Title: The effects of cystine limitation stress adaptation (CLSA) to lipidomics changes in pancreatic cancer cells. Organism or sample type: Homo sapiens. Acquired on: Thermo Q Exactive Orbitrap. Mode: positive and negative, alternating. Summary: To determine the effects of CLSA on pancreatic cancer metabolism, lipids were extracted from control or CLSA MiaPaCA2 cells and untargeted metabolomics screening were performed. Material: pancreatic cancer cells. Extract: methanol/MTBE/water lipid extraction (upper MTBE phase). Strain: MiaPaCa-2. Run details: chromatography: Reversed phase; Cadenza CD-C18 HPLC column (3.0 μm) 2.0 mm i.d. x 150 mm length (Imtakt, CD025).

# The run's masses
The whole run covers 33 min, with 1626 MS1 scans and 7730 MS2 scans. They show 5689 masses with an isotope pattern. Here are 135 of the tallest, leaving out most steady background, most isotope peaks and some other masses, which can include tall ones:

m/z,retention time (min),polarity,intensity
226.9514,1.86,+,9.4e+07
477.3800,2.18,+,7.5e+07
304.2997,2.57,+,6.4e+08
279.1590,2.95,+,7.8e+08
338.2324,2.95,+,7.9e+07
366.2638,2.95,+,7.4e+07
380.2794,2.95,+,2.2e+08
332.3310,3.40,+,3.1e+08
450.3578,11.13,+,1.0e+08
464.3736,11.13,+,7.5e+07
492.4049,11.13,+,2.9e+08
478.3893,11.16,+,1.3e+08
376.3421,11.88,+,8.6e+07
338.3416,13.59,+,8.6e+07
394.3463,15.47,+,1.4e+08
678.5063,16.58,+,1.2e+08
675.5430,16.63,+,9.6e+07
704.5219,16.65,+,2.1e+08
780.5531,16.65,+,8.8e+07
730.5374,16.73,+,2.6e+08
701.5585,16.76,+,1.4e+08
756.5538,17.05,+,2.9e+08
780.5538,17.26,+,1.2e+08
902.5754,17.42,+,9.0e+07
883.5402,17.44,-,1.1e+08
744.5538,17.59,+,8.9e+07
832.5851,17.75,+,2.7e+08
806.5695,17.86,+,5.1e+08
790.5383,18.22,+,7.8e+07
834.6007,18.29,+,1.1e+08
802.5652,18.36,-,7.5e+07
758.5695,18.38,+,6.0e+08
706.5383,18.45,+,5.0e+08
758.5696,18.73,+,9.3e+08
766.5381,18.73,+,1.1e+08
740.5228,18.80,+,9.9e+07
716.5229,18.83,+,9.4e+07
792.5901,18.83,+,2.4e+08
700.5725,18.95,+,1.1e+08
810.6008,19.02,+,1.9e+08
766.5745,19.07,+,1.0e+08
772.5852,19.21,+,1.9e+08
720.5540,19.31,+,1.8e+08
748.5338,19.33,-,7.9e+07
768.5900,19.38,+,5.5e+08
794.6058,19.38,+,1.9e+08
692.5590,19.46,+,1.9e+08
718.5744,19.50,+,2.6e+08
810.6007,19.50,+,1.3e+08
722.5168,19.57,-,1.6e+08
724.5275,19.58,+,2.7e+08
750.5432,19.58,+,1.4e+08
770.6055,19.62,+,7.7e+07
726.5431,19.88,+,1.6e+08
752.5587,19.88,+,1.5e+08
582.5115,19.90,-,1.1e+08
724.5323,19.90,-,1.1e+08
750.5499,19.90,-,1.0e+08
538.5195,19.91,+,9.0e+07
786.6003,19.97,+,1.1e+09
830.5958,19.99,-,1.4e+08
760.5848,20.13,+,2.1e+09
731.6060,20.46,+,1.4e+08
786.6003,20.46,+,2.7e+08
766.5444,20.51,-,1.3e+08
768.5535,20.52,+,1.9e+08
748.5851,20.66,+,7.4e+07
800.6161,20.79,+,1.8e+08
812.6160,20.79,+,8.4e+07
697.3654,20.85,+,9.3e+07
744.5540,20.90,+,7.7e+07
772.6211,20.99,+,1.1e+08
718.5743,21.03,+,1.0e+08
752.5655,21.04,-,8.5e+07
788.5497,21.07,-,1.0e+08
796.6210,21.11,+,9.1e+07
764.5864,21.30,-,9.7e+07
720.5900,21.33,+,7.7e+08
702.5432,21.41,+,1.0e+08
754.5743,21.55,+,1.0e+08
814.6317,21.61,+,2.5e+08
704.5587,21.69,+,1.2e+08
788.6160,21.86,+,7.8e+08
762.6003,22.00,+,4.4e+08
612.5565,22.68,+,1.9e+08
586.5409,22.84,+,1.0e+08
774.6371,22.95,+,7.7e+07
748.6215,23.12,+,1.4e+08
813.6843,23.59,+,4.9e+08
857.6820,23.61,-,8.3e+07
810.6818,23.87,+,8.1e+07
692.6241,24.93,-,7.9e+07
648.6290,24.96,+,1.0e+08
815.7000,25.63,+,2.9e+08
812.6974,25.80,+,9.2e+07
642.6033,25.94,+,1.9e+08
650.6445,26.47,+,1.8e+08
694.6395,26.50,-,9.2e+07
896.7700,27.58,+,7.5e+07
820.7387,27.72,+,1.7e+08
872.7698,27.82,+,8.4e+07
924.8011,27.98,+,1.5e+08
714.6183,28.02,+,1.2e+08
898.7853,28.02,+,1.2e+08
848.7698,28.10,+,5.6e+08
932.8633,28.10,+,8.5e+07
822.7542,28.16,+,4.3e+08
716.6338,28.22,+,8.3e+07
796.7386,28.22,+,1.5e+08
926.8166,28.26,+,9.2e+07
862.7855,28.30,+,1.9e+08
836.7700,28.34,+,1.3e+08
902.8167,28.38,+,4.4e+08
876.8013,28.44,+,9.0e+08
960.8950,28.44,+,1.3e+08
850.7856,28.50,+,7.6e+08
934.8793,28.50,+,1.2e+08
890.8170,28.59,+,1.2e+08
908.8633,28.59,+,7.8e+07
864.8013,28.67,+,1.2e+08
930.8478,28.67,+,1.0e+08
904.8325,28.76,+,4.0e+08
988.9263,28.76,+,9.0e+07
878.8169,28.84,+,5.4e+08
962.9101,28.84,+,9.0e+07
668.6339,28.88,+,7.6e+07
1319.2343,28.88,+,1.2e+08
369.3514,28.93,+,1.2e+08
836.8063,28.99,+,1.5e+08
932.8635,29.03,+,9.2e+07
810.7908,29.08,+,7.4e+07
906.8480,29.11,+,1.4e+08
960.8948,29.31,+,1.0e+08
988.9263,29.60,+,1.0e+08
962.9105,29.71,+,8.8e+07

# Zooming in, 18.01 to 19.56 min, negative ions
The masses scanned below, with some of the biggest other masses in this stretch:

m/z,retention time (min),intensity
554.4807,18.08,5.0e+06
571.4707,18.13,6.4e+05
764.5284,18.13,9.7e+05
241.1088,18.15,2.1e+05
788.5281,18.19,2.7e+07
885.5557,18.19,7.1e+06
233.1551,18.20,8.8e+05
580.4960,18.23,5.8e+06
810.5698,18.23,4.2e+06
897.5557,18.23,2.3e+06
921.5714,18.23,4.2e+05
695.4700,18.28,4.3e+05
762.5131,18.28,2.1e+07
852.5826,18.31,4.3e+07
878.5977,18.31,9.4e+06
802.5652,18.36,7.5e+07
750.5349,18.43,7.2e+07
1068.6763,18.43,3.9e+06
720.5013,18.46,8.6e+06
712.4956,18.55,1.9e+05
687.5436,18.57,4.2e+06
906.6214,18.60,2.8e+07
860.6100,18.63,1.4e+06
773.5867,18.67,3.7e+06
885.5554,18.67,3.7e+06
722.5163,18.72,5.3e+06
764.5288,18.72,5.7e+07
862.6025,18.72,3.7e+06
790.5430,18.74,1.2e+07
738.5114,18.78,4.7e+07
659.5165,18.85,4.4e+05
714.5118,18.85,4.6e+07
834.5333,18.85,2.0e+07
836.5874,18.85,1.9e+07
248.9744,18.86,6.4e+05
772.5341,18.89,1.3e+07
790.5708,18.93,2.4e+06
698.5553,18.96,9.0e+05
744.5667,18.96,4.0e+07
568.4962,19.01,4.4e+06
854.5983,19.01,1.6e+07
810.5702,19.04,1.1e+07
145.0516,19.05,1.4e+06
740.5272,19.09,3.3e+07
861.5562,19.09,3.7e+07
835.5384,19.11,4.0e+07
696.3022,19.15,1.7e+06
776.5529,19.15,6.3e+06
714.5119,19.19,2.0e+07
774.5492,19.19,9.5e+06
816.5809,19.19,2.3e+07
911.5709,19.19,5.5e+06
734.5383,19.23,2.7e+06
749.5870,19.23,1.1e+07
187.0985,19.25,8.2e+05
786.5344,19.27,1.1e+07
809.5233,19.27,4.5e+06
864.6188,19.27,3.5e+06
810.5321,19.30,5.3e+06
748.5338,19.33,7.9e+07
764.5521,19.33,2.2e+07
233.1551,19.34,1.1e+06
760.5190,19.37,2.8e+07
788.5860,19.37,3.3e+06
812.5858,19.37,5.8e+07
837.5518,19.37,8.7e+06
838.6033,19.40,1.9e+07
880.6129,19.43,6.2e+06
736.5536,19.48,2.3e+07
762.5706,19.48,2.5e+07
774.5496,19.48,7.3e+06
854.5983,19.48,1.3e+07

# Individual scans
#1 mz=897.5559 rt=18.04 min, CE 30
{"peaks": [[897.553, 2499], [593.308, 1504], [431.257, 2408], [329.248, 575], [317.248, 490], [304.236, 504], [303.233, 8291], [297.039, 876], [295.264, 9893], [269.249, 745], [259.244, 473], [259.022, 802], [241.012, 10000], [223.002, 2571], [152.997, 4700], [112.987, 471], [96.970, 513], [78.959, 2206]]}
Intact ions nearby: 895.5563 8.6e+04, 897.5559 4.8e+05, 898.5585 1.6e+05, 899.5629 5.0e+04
Fragment formulas: 295.264 C19H35O2-, 241.012 C6H10O8P-. Likely formula C48H83O13P ([M-H]-, ion C48H82O13P-). Class: Glycerophospholipids.

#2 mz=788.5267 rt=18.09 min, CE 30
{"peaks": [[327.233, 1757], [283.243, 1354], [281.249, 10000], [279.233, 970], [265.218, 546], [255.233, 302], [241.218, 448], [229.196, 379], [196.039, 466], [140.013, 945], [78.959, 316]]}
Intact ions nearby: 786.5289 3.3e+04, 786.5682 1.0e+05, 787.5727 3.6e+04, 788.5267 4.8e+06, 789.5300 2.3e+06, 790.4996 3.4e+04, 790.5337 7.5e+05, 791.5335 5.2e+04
Assigned product ions: 327.233 C22H31O2-, 283.243 C21H31-, 281.249 C18H33O2-. The fragments point to phosphatidylethanolamine: PE 18:1_22:6, C45H76NO8P, [M-H]-.

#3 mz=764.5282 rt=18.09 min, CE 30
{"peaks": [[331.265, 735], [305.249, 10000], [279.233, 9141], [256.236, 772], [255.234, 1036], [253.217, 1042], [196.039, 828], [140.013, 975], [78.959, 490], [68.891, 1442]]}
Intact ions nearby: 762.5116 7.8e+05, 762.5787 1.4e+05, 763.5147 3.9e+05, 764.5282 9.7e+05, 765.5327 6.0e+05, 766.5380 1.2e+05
Likely formula C43H76NO8P ([M-H]-, ion C43H75NO8P-). Class: Glycerophospholipids.

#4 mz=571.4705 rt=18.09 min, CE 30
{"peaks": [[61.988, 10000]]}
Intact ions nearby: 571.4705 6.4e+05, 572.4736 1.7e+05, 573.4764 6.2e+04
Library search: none. Ranked ion formulas (unconfirmed): C32H63N2O6-, score 0.25.

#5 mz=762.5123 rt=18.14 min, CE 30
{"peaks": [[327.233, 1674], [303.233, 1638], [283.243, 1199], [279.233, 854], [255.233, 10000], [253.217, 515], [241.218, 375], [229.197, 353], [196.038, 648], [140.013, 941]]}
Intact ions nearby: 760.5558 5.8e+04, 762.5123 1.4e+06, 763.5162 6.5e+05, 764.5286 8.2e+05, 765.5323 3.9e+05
Fragments: 327.233 C22H31O2-, 255.233 C16H31O2-. Fragments are those of a phosphatidylethanolamine. Mass fits PE 38:6, C43H74NO8P, as [M-H]-. Sum composition; the individual chains are not resolved.

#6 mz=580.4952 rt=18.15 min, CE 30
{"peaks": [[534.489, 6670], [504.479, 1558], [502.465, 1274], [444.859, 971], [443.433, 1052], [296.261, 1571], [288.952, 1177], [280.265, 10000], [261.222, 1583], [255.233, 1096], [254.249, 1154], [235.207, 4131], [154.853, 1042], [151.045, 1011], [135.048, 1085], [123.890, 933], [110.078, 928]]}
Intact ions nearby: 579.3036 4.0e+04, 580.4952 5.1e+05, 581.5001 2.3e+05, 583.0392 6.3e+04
Ion formula C35H66NO5-; adduct and structure open. Class: Fatty Acyls.

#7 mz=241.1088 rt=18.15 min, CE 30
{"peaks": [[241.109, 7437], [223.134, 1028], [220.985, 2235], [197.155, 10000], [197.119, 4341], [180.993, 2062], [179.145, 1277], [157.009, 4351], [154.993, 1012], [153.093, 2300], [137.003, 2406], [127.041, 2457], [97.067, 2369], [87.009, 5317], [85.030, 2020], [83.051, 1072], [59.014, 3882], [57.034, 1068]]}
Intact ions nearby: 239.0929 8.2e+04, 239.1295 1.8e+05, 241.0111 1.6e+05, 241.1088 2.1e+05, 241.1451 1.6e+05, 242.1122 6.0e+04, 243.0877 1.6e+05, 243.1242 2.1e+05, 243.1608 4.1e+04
Tentative composition C12H17O5-. The call may need more than this one scan. The spectrum may be mixed.

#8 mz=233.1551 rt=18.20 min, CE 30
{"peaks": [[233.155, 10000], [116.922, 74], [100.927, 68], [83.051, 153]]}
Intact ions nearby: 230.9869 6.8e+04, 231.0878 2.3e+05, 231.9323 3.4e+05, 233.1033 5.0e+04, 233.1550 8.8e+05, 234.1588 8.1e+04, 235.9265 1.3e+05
Ion formula C15H21O2-; adduct and structure open.

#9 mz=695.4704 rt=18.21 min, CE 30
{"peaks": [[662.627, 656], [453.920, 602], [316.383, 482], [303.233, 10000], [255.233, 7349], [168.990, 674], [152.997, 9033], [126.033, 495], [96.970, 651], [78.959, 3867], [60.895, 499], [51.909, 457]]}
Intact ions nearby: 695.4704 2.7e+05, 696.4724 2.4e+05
Assigned ions: 303.233 C20H31O2-, 152.997 C3H6O5P-. Tentatively the lipid PA 36:4 (C39H69O8P, [M-H]-).

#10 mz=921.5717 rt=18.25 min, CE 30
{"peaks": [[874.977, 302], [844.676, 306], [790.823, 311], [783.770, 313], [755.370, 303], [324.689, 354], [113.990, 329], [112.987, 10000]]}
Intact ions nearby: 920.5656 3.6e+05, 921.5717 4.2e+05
Tentative composition C47H86O15P-.

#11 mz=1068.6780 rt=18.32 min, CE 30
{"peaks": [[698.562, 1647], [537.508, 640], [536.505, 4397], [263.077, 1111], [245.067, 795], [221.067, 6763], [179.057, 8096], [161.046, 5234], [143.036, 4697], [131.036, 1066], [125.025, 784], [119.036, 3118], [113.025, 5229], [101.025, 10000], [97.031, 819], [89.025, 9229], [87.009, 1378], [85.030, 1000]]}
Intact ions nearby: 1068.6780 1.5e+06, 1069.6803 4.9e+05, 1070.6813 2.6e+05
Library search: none. No formula scored well. Low-mass fragments fit 89.025 C3H5O3-, 87.009 C3H3O3-, 85.030 C4H5O2-. Often a marker: 89.025 (lactate); isomers are possible.

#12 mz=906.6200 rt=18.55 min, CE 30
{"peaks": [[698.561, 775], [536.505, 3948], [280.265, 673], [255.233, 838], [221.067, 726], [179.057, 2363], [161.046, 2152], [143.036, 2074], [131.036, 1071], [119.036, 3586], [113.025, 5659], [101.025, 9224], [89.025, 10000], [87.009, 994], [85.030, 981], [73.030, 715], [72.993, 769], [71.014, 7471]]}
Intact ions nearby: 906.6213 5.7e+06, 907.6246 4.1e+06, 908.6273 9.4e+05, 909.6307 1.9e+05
Tentative composition C47H88NO15-. Another ion of the same compound would help confirm this.

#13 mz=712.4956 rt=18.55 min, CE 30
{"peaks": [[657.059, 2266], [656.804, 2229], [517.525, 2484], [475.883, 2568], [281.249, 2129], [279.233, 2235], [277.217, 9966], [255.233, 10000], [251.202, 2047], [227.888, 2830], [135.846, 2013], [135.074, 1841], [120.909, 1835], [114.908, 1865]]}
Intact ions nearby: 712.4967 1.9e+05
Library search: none. Ranked ion formulas (unconfirmed): C46H66NO5-, score 0.52; C39H71NO8P-, score 0.10. Under C46H66NO5-: fragments: 277.217 C18H29O2-, 255.233 C16H31O2-.

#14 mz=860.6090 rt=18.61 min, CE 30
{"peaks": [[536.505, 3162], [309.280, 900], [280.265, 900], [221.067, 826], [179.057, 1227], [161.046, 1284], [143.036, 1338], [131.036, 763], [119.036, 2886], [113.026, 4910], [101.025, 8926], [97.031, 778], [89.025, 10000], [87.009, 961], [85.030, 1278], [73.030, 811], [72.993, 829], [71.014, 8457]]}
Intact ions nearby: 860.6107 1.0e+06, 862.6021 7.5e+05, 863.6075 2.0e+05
Peaks explained: 101.025 C4H5O3-, 89.025 C3H5O3-. Likely formula C46H87NO13 ([M-H]-, ion C46H86NO13-). Class: Sphingolipids.

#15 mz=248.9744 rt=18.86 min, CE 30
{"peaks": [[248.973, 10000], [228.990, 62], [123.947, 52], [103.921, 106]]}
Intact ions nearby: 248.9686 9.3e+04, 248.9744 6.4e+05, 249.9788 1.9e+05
Likely inorganic or metal-containing ion.

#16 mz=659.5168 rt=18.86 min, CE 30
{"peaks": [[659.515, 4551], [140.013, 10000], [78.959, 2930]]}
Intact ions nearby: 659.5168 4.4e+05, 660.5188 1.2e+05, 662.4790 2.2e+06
Likely the lipid PE-Cer 34:1;O2 (C36H73N2O6P, [M-H]-). A better scan would help confirm this.

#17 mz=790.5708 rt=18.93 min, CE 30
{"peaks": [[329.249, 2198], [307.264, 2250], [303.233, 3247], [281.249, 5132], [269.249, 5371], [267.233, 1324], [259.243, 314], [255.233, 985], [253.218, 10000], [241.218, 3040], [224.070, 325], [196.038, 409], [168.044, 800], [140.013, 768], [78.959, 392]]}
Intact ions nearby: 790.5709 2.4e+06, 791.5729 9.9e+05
Tentative composition C42H80NO12-. Another ion of the same compound would help confirm this.

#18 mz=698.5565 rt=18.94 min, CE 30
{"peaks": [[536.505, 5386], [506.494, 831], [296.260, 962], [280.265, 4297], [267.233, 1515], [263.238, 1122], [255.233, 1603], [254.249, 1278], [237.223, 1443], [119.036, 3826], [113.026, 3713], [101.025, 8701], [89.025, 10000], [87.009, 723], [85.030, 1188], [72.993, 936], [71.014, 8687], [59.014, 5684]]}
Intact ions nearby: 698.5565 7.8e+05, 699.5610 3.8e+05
Assigned product ions: 101.025 C4H5O3-, 89.025 C3H5O3-. Likely formula C40H77NO8 ([M-H]-, ion C40H76NO8-). Class: Sphingolipids.

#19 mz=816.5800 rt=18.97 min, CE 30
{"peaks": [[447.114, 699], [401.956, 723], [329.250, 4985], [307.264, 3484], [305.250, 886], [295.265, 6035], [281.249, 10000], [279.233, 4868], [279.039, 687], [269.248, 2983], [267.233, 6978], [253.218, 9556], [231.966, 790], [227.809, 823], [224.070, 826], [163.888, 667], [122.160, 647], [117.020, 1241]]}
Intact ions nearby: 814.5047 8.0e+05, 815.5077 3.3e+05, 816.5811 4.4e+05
Likely formula C43H82NO8P ([M+HCOO]-, ion C44H83NO10P-). Class: Glycerophospholipids. A better scan would help confirm this.

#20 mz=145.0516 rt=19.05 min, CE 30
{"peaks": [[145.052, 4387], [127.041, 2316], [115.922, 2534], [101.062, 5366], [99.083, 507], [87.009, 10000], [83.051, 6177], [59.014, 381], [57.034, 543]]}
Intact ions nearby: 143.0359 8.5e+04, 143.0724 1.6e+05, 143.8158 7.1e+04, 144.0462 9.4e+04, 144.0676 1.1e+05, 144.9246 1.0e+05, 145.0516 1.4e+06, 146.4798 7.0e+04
Fragments: 127.041 C6H7O3-, 101.062 C5H9O2-, 87.009 C3H3O3-, 83.051 C5H7O-, 57.034 C3H5O-. Tentative composition C6H9O4-.

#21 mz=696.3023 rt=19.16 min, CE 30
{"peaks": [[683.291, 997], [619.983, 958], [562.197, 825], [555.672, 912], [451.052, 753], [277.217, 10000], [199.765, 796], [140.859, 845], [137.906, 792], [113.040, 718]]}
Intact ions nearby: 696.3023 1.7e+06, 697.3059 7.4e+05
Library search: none. Ranked ion formulas (unconfirmed): C30H51NO15P-, score 0.10. Low-mass fragments fit 113.040 C9H5-.

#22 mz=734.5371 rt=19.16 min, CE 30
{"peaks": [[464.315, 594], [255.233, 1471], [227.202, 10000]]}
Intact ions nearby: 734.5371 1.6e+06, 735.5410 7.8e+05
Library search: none. Ranked ion formulas (unconfirmed): C46H72NO6-, score 0.69; C39H77NO9P-, score 0.28. If right, neutral C46H73NO6, [M-H]-. Under C46H72NO6-: fragment formulas: 255.233 C16H31O2-, 227.202 C14H27O2-.

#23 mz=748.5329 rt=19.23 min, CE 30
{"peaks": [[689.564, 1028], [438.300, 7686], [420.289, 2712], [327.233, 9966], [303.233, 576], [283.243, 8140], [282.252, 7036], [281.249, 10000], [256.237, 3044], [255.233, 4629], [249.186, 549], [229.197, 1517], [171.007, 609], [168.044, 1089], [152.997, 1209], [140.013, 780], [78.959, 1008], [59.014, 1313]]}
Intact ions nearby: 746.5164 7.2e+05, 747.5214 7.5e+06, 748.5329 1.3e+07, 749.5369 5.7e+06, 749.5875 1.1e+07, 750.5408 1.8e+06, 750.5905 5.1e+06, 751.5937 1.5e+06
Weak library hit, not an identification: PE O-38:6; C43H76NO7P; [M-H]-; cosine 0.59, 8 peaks. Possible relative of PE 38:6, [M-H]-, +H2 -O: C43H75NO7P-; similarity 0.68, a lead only. No formula scored well. Low-mass fragments fit 59.014 C2H3O2-.

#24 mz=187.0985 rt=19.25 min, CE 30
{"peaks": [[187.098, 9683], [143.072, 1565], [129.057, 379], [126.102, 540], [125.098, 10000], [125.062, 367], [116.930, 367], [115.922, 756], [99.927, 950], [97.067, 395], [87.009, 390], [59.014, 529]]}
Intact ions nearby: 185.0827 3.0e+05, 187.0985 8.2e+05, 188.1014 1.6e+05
Tentative composition C9H15O4-. The call may need more than this one scan.

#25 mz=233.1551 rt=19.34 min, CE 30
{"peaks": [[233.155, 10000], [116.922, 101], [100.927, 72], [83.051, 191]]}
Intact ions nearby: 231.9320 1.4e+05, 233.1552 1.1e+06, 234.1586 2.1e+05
Ion formula C15H21O2-; adduct and structure open.

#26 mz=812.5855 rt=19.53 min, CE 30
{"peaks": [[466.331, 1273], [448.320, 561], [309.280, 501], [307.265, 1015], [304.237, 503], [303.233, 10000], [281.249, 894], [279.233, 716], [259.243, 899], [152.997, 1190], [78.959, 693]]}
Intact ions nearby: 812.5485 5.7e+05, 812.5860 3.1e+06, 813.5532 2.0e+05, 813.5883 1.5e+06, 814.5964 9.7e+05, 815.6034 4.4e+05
Peaks explained: 466.331 C23H49NO6P-, 307.265 C20H35O2-, 303.233 C20H31O2-, 281.249 C18H33O2-, 259.243 C19H31-, 152.997 C3H6O5P-. Tentatively the lipid PC O-36:4 (C44H82NO7P, [M+HCOO]-).

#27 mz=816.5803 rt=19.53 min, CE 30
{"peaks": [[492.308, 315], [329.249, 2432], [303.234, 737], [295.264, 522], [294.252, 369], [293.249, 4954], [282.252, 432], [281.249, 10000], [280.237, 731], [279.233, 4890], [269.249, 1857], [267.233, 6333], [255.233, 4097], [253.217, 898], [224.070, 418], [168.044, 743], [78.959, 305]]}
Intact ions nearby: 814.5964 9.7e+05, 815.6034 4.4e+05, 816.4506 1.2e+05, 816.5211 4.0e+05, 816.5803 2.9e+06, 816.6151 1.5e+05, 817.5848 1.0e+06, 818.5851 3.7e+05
Fragments: 293.249 C19H33O2-, 281.249 C18H33O2-, 267.233 C17H31O2-. Tentative composition C44H83NO10P-.

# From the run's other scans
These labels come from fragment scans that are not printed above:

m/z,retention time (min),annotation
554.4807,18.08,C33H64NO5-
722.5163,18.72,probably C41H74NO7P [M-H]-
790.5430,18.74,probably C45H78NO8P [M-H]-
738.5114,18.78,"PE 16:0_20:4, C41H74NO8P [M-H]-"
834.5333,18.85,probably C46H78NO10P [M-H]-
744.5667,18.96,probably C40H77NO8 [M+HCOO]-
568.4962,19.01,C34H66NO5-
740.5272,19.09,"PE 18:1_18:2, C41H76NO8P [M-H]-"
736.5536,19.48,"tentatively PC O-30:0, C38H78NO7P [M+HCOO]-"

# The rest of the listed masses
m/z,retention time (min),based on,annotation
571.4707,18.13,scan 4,unassigned
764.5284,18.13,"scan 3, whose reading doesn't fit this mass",unassigned
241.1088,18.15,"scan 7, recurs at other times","tentatively C12H17O5- (the spectrum may be mixed) (perhaps background, or a peak's tail)"
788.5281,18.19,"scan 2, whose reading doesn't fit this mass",unassigned
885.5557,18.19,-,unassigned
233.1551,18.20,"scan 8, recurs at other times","C15H21O2- (perhaps background, or a peak's tail)"
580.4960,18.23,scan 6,C35H66NO5-
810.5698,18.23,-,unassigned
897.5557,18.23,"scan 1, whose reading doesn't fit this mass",unassigned
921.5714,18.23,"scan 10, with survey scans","probably an isotope peak of 920.5684, and not the ion that its scan alone suggests"
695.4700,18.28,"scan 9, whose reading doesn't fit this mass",unassigned
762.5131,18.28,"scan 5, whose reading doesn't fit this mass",unassigned
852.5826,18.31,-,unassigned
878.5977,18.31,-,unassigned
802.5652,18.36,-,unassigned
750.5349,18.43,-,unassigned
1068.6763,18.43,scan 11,unassigned
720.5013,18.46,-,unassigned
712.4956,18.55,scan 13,unassigned
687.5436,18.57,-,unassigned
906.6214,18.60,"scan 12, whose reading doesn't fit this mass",unassigned
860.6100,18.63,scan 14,probably C46H87NO13 [M-H]-
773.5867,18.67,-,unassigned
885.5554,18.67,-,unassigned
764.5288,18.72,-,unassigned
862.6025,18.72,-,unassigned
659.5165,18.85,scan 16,"likely PE-Cer 34:1;O2, C36H73N2O6P [M-H]-"
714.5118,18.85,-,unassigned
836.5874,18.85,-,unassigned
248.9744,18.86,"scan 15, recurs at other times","probably an inorganic or metal-containing ion (perhaps background, or a peak's tail)"
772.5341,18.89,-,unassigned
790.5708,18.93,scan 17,tentatively C42H80NO12-
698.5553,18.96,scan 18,probably C40H77NO8 [M-H]-
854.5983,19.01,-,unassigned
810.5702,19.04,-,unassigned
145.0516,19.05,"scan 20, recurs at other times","tentatively C6H9O4- (perhaps background, or a peak's tail)"
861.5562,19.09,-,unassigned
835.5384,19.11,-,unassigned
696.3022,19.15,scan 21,unassigned
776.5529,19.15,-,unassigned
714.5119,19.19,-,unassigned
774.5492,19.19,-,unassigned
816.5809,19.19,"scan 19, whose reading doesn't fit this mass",unassigned
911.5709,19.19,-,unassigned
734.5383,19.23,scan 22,unassigned
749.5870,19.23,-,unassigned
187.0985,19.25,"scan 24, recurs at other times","tentatively C9H15O4- (perhaps background, or a peak's tail)"
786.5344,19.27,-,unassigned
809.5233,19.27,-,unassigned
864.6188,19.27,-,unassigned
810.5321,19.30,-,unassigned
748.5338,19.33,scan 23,unassigned
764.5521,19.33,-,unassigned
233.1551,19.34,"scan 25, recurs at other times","C15H21O2- (perhaps background, or a peak's tail)"
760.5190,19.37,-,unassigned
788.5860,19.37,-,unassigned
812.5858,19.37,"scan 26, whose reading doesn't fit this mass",unassigned
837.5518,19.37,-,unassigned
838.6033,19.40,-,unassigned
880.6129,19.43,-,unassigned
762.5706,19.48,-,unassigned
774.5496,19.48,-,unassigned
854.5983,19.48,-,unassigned